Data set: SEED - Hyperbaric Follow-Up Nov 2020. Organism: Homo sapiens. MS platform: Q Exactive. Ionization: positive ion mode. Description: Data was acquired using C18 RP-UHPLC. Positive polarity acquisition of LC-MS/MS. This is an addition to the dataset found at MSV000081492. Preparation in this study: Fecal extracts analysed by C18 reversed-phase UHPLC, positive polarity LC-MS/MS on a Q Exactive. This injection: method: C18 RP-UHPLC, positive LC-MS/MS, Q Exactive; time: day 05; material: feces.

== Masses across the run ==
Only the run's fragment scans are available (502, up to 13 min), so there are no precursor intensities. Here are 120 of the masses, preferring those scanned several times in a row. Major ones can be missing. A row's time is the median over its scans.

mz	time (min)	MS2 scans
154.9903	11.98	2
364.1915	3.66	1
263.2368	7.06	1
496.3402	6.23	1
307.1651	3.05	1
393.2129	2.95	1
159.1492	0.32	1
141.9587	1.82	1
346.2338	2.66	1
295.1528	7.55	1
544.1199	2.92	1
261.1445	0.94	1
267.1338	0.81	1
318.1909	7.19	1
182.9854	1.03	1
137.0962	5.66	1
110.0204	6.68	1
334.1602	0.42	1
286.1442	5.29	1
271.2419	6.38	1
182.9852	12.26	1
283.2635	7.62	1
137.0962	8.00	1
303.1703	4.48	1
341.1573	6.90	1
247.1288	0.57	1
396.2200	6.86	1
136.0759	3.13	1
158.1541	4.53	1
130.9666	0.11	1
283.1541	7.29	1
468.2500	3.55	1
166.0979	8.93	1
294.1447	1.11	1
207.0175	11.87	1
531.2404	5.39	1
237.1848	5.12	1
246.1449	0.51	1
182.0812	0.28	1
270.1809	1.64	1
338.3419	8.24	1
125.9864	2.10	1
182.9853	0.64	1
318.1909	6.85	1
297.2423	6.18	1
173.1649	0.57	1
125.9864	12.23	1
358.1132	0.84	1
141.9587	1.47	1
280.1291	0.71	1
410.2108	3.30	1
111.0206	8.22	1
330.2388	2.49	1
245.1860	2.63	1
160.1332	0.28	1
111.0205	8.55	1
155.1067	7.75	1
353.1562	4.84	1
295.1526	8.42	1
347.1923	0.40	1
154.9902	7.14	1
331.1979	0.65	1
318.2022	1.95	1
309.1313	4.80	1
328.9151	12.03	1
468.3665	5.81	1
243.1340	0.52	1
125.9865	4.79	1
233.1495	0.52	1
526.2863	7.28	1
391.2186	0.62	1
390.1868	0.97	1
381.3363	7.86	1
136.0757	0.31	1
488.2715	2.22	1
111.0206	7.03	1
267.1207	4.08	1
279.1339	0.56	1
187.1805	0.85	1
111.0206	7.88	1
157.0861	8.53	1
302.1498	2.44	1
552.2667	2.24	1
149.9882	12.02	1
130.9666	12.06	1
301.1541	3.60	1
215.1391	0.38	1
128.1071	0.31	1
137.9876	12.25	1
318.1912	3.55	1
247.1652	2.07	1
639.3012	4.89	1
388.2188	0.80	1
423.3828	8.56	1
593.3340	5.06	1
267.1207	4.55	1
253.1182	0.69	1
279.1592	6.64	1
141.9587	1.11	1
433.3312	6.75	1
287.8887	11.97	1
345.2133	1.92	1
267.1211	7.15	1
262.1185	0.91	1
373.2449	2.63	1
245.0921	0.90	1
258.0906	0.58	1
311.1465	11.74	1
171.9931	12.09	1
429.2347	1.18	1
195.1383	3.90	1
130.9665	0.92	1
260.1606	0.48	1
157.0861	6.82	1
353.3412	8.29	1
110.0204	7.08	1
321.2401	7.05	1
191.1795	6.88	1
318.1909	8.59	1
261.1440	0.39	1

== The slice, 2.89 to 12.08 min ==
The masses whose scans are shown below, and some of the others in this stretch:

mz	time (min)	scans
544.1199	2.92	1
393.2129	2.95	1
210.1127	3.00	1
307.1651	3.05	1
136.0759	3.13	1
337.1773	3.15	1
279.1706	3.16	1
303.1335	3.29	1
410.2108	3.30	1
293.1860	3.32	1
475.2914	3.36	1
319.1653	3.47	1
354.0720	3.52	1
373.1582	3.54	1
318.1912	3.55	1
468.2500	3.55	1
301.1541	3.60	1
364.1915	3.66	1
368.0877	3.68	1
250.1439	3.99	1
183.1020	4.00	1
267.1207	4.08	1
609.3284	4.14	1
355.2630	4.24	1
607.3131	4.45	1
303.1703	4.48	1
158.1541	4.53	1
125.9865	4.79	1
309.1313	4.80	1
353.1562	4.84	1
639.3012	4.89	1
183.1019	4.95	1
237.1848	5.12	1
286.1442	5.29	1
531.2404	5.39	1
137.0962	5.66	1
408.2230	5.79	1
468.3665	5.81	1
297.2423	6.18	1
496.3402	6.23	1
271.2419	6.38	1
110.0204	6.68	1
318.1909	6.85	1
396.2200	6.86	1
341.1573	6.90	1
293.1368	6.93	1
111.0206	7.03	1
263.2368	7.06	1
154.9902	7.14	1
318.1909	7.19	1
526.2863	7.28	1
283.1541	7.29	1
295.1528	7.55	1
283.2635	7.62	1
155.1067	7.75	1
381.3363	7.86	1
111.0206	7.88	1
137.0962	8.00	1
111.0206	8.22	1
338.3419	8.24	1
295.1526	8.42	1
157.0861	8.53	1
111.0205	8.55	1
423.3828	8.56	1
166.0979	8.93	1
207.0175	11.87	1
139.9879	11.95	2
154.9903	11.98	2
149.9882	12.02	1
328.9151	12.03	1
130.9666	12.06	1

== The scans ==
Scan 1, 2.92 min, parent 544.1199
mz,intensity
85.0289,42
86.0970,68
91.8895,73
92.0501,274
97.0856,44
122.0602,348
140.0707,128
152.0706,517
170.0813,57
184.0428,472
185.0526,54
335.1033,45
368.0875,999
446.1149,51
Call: Neutral losses: C6H8O6 to 368.0875. Low-mass fragments fit 170.0813 C8H12NO3+, 152.0706 C8H10NO2+, 140.0707 C7H10NO2+, 122.0602 C7H8NO+, 92.0501 C6H6N+, 86.0970 C5H12N+.

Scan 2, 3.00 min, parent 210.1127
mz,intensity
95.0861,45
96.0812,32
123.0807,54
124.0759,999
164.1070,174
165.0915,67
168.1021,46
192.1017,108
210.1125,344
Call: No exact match. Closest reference: pantothenic acid, CC(C)(CO)C(O)C(=O)NCCC(=O)O ([M+H-2H2O]+ 184.0968), shifted by +26.0157 (+C2H2). That gives C11H16NO3+. The link is tentative.
Annotated peaks: 210.1125 C11H16NO3+ precursor; 192.1017 C11H14NO2+ (H2O lost); 168.1021 C9H14NO2+ (C2H2O lost); 124.0759 C7H10NO+ (C4H6O2 lost); 96.0812 C6H10N+; 95.0861 C7H11+

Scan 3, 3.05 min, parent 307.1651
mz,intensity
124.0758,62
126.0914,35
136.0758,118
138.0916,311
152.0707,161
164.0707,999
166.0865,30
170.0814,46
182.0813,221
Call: The ion is C16H23N2O4+. Estimated probability 0.99.
Annotated peaks: 182.0813 C9H12NO3+; 170.0814 C8H12NO3+; 164.0707 C9H10NO2+; 152.0707 C8H10NO2+; 138.0916 C8H12NO+; 136.0758 C8H10NO+; 124.0758 C7H10NO+

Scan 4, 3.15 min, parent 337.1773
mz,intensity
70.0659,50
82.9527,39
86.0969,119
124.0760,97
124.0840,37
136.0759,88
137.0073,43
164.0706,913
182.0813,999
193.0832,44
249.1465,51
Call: Low-mass fragments fit 136.0759 C8H10NO+, 124.0760 C7H10NO+, 86.0969 C5H12N+.

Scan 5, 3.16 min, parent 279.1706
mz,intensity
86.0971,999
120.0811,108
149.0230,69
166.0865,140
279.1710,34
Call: [M+H]+ of C15H22N2O3; probably H-Leu-Phe-OH, CC(C)CC(N)C(=O)NC(Cc1ccccc1)C(=O)O or a near isomer. Estimated probability 0.74.
Ranked candidates for C15H22N2O3 [M+H]+: H-Leu-Phe-OH, CC(C)CC(N)C(=O)NC(Cc1ccccc1)C(=O)O (0.26); H-Ile-Phe, CCC(C)C(N)C(=O)NC(Cc1ccccc1)C(=O)O (0.06); not listed (0.68)
Annotated peaks: 279.1710 C15H23N2O3+ precursor; 166.0865 C9H12NO2+; 149.0230 C8H5O3+; 120.0811 C8H10N+; 86.0971 C5H12N+

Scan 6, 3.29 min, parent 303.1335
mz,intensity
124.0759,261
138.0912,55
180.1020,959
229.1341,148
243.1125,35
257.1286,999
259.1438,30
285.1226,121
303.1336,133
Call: C16H19N2O4+; most likely C16H18N2O4 as [M+H]+. No structure assigned. Estimated probability 0.93.
Ranked candidates for C16H18N2O4 [M+H]+: C=CC1=C(C)C(=CC2=C(C)C(CCC(=O)O)C(=O)N2)NC1=O (0.17); not listed (0.83)
Annotated peaks: 303.1336 C16H19N2O4+ precursor; 257.1286 C15H17N2O2+ (CH2O2 lost); 229.1341 C14H17N2O+ (C2H2O3 lost); 180.1020 C10H14NO2+; 138.0912 C8H12NO+; 124.0759 C7H10NO+

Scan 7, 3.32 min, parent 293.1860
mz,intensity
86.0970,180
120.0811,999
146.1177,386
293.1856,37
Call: C16H25N2O3+; most likely C16H24N2O3 as [M+H]+. No structure assigned. Estimated probability 0.99. Likely class: Carboxylic acids and derivatives.
Ranked candidates for C16H24N2O3 [M+H]+: COC(=O)C(CC(C)C)NC(=O)C(N)Cc1ccccc1 (0.46); COC(=O)C(Cc1ccccc1)NC(=O)C(N)CC(C)C (0.07); CCC(C)C(NC(=O)C(N)Cc1ccccc1)C(=O)OC (in silico) (0.03); not listed (0.44)
Annotated peaks: 293.1856 C16H25N2O3+ precursor; 146.1177 C7H16NO2+; 120.0811 C8H10N+; 86.0970 C5H12N+

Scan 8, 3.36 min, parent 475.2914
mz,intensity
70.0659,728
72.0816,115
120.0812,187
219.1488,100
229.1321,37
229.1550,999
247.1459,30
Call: The ion is C25H39N4O5+. Estimated probability 1.00. Likely class: Polypeptides.
Annotated peaks: 229.1550 C11H21N2O3+; 219.1488 C13H19N2O+; 120.0812 C8H10N+; 72.0816 C4H10N+; 70.0659 C4H8N+

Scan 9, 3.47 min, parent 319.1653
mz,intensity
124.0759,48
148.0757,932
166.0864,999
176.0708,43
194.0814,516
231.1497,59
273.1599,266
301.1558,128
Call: C17H23N2O4+; most likely C17H22N2O4 as [M+H]+. No structure assigned. Estimated probability 0.95.
Annotated peaks: 301.1558 C17H21N2O3+ (H2O lost); 273.1599 C16H21N2O2+ (CH2O2 lost); 231.1497 C14H19N2O+ (C3H4O3 lost); 194.0814 C10H12NO3+; 176.0708 C10H10NO2+; 166.0864 C9H12NO2+; 148.0757 C9H10NO+; 124.0759 C7H10NO+

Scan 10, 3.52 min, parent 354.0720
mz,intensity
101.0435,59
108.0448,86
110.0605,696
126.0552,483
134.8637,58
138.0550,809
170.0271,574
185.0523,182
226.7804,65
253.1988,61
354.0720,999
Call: Formula C15H13F2N3O3S, ion [M+H]+. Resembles 4'-O-Demethyl pantoprazole sulfide (COc1c(CSc2nc3ccc(OC(F)F)cc3[nH]2)[nH]ccc1=O) but not peak for peak; possibly an isomer.
Annotated peaks: 354.0720 C15H14F2N3O3S+ precursor; 185.0523 C8H7F2N2O+; 170.0271 C7H8NO2S+; 138.0550 C7H8NO2+; 126.0552 C6H8NO2+

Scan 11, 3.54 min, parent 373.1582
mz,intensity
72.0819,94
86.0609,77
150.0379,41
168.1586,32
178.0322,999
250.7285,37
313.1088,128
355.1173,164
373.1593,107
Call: Formula candidates: C20H25N2O3S+ 0.39.

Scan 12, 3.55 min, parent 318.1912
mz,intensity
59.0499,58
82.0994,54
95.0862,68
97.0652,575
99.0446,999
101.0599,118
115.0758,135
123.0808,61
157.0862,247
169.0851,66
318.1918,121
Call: C15H28NO6+; most likely C15H24O6 as [M+NH4]+. No structure assigned. Estimated probability 0.88.
Annotated peaks: 318.1918 C15H28NO6+ precursor; 157.0862 C8H13O3+; 123.0808 C8H11O+; 115.0758 C6H11O2+; 101.0599 C5H9O2+; 99.0446 C5H7O2+; 97.0652 C6H9O+; 95.0862 C7H11+; 59.0499 C3H7O+

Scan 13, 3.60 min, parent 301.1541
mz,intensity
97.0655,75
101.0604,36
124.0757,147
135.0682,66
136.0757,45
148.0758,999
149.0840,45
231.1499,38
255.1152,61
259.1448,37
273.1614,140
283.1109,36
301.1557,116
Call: The ion is C17H21N2O3+. Estimated probability 1.00.
Annotated peaks: 301.1557 C17H21N2O3+ precursor; 148.0758 C9H10NO+; 136.0757 C8H10NO+; 124.0757 C7H10NO+; 97.0655 C6H9O+

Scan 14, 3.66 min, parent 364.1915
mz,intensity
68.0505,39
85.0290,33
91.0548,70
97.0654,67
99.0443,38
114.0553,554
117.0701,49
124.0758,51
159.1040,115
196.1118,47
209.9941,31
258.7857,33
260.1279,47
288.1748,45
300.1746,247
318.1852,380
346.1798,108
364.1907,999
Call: Best formula C23H25NO3 as [M+H]+; not identified further.
Annotated peaks: 364.1907 C23H26NO3+ precursor; 346.1798 C23H24NO2+ (H2O lost); 318.1852 C22H24NO+ (CH2O2 lost); 300.1746 C22H22N+ (CH2O2 + H2O lost); 288.1748 C21H22N+ (C2H4O3 lost); 260.1279 C15H18NO3+; 196.1118 C14H14N+; 159.1040 C11H13N+•; 124.0758 C7H10NO+; 117.0701 C9H9+; 114.0553 C5H8NO2+; 99.0443 C5H7O2+; 97.0654 C6H9O+; 91.0548 C7H7+; 85.0290 C4H5O2+; 68.0505 C4H6N+

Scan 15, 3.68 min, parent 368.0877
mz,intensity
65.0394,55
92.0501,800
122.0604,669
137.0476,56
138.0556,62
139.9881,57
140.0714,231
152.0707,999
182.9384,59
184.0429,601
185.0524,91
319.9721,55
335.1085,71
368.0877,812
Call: C16H15F2N3O3S, seen as [M+H]+. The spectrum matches Pantoprazole sulfide, FC(F)Oc1ccc2[nH]c(SCc3nccc(OC)c3OC)nc2c1 (MSI level 2).
Annotated peaks: 368.0877 C16H16F2N3O3S+ precursor; 185.0524 C8H7F2N2O+ (*c1nc2cc(OC(F)F)ccc2[nH]1); 184.0429 C8H10NO2S+ (*SCc1nccc(OC)c1OC); 152.0707 C8H10NO2+ (*Cc1nccc(OC)c1OC); 122.0604 C7H8NO+

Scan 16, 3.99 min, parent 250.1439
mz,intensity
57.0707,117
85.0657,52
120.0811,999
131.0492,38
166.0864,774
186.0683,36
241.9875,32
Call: The ion is C14H20NO3+. Estimated probability 1.00. Likely class: Carboxylic acids and derivatives.
Annotated peaks: 166.0864 C9H12NO2+ (C5H8O lost); 120.0811 C8H10N+; 85.0657 C5H9O+; 57.0707 C4H9+

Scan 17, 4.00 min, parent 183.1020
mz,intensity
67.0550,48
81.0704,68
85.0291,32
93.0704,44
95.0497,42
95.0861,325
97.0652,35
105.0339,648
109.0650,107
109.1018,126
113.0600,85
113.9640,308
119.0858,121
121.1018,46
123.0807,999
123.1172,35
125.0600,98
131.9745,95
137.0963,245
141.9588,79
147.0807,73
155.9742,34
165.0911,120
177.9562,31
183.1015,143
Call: C10H15O3+; most likely C10H14O3 as [M+H]+. No structure assigned. Estimated probability 0.76.
Annotated peaks: 183.1015 C10H15O3+ precursor; 165.0911 C10H13O2+ (H2O lost); 147.0807 C10H11O+ (2 H2O lost); 137.0963 C9H13O+ (CH2O2 lost); 125.0600 C7H9O2+ (C3H6O lost); 123.0807 C8H11O+ (C2H4O2 lost); 121.1018 C9H13+ (CH2O3 lost); 119.0858 C9H11+ (CH2O2 + H2O lost); 113.0600 C6H9O2+ (C4H6O lost); 109.1018 C8H13+ (C2H2O3 lost); 109.0650 C7H9O+ (C3H6O2 lost); 105.0339 C7H5O+; 95.0861 C7H11+ (C3H4O3 lost); 95.0497 C6H7O+ (C4H8O2 lost); 93.0704 C7H9+ (C3H6O3 lost); 81.0704 C6H9+; 67.0550 C5H7+

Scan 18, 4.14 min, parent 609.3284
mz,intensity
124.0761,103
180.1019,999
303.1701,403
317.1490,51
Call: Best ion formula, uncertain: C33H45N4O7+. Estimated probability 0.87. Likely class: Tetrapyrroles and derivatives.
Annotated peaks: 303.1701 C17H23N2O3+; 180.1019 C10H14NO2+; 124.0761 C7H10NO+

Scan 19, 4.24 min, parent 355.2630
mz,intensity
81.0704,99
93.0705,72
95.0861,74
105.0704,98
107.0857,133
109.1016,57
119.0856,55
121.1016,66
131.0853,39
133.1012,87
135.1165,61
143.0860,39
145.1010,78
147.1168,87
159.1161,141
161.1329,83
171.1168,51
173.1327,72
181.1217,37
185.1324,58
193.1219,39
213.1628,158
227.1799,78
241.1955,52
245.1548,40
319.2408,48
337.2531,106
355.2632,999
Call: C24H35O2+; most likely C24H38O4 as [M+H-2H2O]+. No structure assigned. Estimated probability 0.86. Likely class: Steroids and steroid derivatives.
Annotated peaks: 355.2632 C24H35O2+ precursor; 337.2531 C24H33O+ (H2O lost); 245.1548 C16H21O2+; 241.1955 C18H25+; 227.1799 C17H23+; 193.1219 C12H17O2+; 185.1324 C14H17+; 181.1217 C11H17O2+; 173.1327 C13H17+; 171.1168 C13H15+; 161.1329 C12H17+; 159.1161 C12H15+; 147.1168 C11H15+; 145.1010 C11H13+; 143.0860 C11H11+; 135.1165 C10H15+; 133.1012 C10H13+; 131.0853 C10H11+; 121.1016 C9H13+; 119.0856 C9H11+; 109.1016 C8H13+; 107.0857 C8H11+; 105.0704 C8H9+; 95.0861 C7H11+; 93.0705 C7H9+; 81.0704 C6H9+

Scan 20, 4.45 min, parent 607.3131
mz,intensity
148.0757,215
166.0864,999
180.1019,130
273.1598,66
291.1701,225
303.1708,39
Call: The ion is C33H43N4O7+. Estimated probability 0.97. Likely class: Tetrapyrroles and derivatives.
Annotated peaks: 291.1701 C16H23N2O3+; 273.1598 C16H21N2O2+; 180.1019 C10H14NO2+; 166.0864 C9H12NO2+; 148.0757 C9H10NO+

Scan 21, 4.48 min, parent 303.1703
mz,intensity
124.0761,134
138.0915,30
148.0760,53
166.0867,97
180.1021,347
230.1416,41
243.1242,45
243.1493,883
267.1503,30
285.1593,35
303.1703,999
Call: C17H23N2O3+; most likely C17H22N2O3 as [M+H]+. No structure assigned. Estimated probability 0.89. Likely class: Tetrapyrroles and derivatives.
Ranked candidates for C17H22N2O3 [M+H]+: CCC1=C(C)C(=O)NC1=Cc1[nH]c(C)c(CCC(=O)O)c1C (0.17); CCC1=C(C)C(=O)NC1=Cc1[nH]c(C)c(CC(=O)OC)c1C (0.04); C=CC1=C(C)C(Cc2[nH]cc(CCC(=O)OC)c2C)NC1=O (0.04); not listed (0.75)
Annotated peaks: 303.1703 C17H23N2O3+ precursor; 285.1593 C17H21N2O2+ (H2O lost); 243.1493 C15H19N2O+ (C2H4O2 lost); 180.1021 C10H14NO2+; 166.0867 C9H12NO2+; 148.0760 C9H10NO+; 124.0761 C7H10NO+

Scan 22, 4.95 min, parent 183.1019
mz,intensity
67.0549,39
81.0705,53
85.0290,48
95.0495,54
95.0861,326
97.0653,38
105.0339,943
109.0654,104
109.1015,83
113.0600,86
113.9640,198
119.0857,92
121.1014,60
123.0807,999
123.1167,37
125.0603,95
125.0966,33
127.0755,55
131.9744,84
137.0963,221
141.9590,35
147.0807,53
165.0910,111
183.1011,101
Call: C10H15O3+; most likely C10H14O3 as [M+H]+. No structure assigned. Estimated probability 0.76.
Annotated peaks: 183.1011 C10H15O3+ precursor; 165.0910 C10H13O2+ (H2O lost); 147.0807 C10H11O+ (2 H2O lost); 137.0963 C9H13O+ (CH2O2 lost); 127.0755 C7H11O2+ (C3H4O lost); 125.0603 C7H9O2+ (C3H6O lost); 123.0807 C8H11O+ (C2H4O2 lost); 121.1014 C9H13+ (CH2O3 lost); 119.0857 C9H11+ (CH2O2 + H2O lost); 113.0600 C6H9O2+ (C4H6O lost); 109.1015 C8H13+ (C2H2O3 lost); 109.0654 C7H9O+ (C3H6O2 lost); 105.0339 C7H5O+; 95.0861 C7H11+ (C3H4O3 lost); 95.0495 C6H7O+ (C4H8O2 lost); 85.0290 C4H5O2+ (C6H10O lost); 81.0705 C6H9+

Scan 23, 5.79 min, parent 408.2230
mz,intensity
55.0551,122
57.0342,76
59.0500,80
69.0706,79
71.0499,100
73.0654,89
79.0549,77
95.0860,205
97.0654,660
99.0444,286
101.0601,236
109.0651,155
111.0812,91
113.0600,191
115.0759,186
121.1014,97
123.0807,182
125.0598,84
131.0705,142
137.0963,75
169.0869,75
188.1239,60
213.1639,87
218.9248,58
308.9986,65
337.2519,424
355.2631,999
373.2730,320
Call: C18H34NO9+; most likely C18H30O9 as [M+NH4]+. No structure assigned. Estimated probability 0.90.
Annotated peaks: 213.1639 C16H21+; 169.0869 C9H13O3+; 137.0963 C9H13O+; 131.0705 C6H11O3+; 125.0598 C7H9O2+; 123.0807 C8H11O+; 121.1014 C9H13+; 115.0759 C6H11O2+; 113.0600 C6H9O2+; 111.0812 C7H11O+; 109.0651 C7H9O+; 101.0601 C5H9O2+; 99.0444 C5H7O2+; 97.0654 C6H9O+; 95.0860 C7H11+; 79.0549 C6H7+; 73.0654 C4H9O+; 71.0499 C4H7O+; 69.0706 C5H9+; 59.0500 C3H7O+; 57.0342 C3H5O+; 55.0551 C4H7+

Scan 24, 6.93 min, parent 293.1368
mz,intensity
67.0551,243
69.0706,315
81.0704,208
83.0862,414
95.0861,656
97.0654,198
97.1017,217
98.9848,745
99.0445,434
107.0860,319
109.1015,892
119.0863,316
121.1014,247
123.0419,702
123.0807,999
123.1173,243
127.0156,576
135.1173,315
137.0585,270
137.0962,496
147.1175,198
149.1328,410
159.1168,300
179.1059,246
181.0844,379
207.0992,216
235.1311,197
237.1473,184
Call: Low-mass fragments fit 159.1168 C12H15+, 149.1328 C11H17+, 147.1175 C11H15+, 137.0962 C9H13O+, 135.1173 C10H15+, 123.1173 C9H15+, 123.0807 C8H11O+, 121.1014 C9H13+, 109.1015 C8H13+, 107.0860 C8H11+, 99.0445 C5H7O2+, 97.1017 C7H13+, 97.0654 C6H9O+, 95.0861 C7H11+, 83.0862 C6H11+, 81.0704 C6H9+.

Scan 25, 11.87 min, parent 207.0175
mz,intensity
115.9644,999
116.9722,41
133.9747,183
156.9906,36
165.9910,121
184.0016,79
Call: Reads as inorganic or metal-containing ion. Estimated probability 0.80.

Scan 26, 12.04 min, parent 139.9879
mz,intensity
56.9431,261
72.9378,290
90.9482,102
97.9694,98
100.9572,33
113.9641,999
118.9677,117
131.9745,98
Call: Reads as inorganic or metal-containing ion. Estimated probability 0.80.

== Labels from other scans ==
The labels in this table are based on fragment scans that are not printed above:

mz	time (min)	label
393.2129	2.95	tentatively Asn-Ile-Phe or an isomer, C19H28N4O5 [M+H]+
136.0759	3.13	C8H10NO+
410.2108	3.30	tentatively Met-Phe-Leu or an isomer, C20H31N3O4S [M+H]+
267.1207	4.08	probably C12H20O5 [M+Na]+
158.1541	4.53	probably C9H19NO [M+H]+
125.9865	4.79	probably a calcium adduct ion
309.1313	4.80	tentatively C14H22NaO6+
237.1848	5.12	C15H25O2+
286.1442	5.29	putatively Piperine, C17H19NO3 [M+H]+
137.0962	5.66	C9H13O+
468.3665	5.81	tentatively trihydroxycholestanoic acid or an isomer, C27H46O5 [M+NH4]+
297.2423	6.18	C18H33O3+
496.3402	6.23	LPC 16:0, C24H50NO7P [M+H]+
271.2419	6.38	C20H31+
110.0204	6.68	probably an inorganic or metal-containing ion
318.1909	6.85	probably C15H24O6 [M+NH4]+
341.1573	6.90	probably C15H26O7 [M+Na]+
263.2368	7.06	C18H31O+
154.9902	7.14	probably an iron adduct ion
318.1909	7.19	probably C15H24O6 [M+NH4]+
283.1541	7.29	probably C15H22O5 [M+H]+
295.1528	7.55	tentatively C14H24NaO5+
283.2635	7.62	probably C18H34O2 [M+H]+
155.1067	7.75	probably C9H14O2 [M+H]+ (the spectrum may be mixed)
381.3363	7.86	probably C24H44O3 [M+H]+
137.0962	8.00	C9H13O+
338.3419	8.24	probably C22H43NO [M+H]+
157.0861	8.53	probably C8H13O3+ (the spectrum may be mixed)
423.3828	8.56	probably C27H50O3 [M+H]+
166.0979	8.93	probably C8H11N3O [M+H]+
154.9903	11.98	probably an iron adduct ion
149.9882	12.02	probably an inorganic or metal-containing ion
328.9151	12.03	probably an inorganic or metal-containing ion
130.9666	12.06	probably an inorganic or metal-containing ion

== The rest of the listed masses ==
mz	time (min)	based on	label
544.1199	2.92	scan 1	no label
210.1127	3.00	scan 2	C11H16NO3+
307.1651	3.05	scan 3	C16H23N2O4+
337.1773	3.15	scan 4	no label
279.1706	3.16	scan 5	likely H-Leu-Phe-OH or an isomer, C15H22N2O3 [M+H]+
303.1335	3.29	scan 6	probably C16H18N2O4 [M+H]+
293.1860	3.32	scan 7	probably C16H24N2O3 [M+H]+
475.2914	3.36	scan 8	C25H39N4O5+
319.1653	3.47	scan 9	probably C17H22N2O4 [M+H]+
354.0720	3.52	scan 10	tentatively 4'-O-Demethyl pantoprazole sulfide or an isomer, C15H13F2N3O3S [M+H]+
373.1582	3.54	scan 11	no label
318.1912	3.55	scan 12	probably C15H24O6 [M+NH4]+
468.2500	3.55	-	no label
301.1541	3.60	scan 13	C17H21N2O3+
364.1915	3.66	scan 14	probably C23H25NO3 [M+H]+
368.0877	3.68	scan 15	putatively Pantoprazole sulfide, C16H15F2N3O3S [M+H]+
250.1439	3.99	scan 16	C14H20NO3+
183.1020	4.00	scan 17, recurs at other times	probably C10H14O3 [M+H]+ (perhaps background, or a peak's tail)
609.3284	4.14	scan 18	tentatively C33H45N4O7+
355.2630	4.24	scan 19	probably C24H38O4 [M+H-2H2O]+
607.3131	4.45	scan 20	C33H43N4O7+
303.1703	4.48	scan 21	probably C17H22N2O3 [M+H]+
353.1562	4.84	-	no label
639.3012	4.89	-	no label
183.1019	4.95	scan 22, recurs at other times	probably C10H14O3 [M+H]+ (perhaps background, or a peak's tail)
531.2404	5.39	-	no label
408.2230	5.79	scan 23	probably C18H30O9 [M+NH4]+
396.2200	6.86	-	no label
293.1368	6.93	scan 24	no label
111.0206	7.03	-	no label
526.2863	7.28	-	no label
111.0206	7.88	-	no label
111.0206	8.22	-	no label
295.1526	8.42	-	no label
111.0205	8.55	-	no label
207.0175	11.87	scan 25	probably an inorganic or metal-containing ion
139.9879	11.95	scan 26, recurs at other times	probably an inorganic or metal-containing ion (perhaps background, or a peak's tail)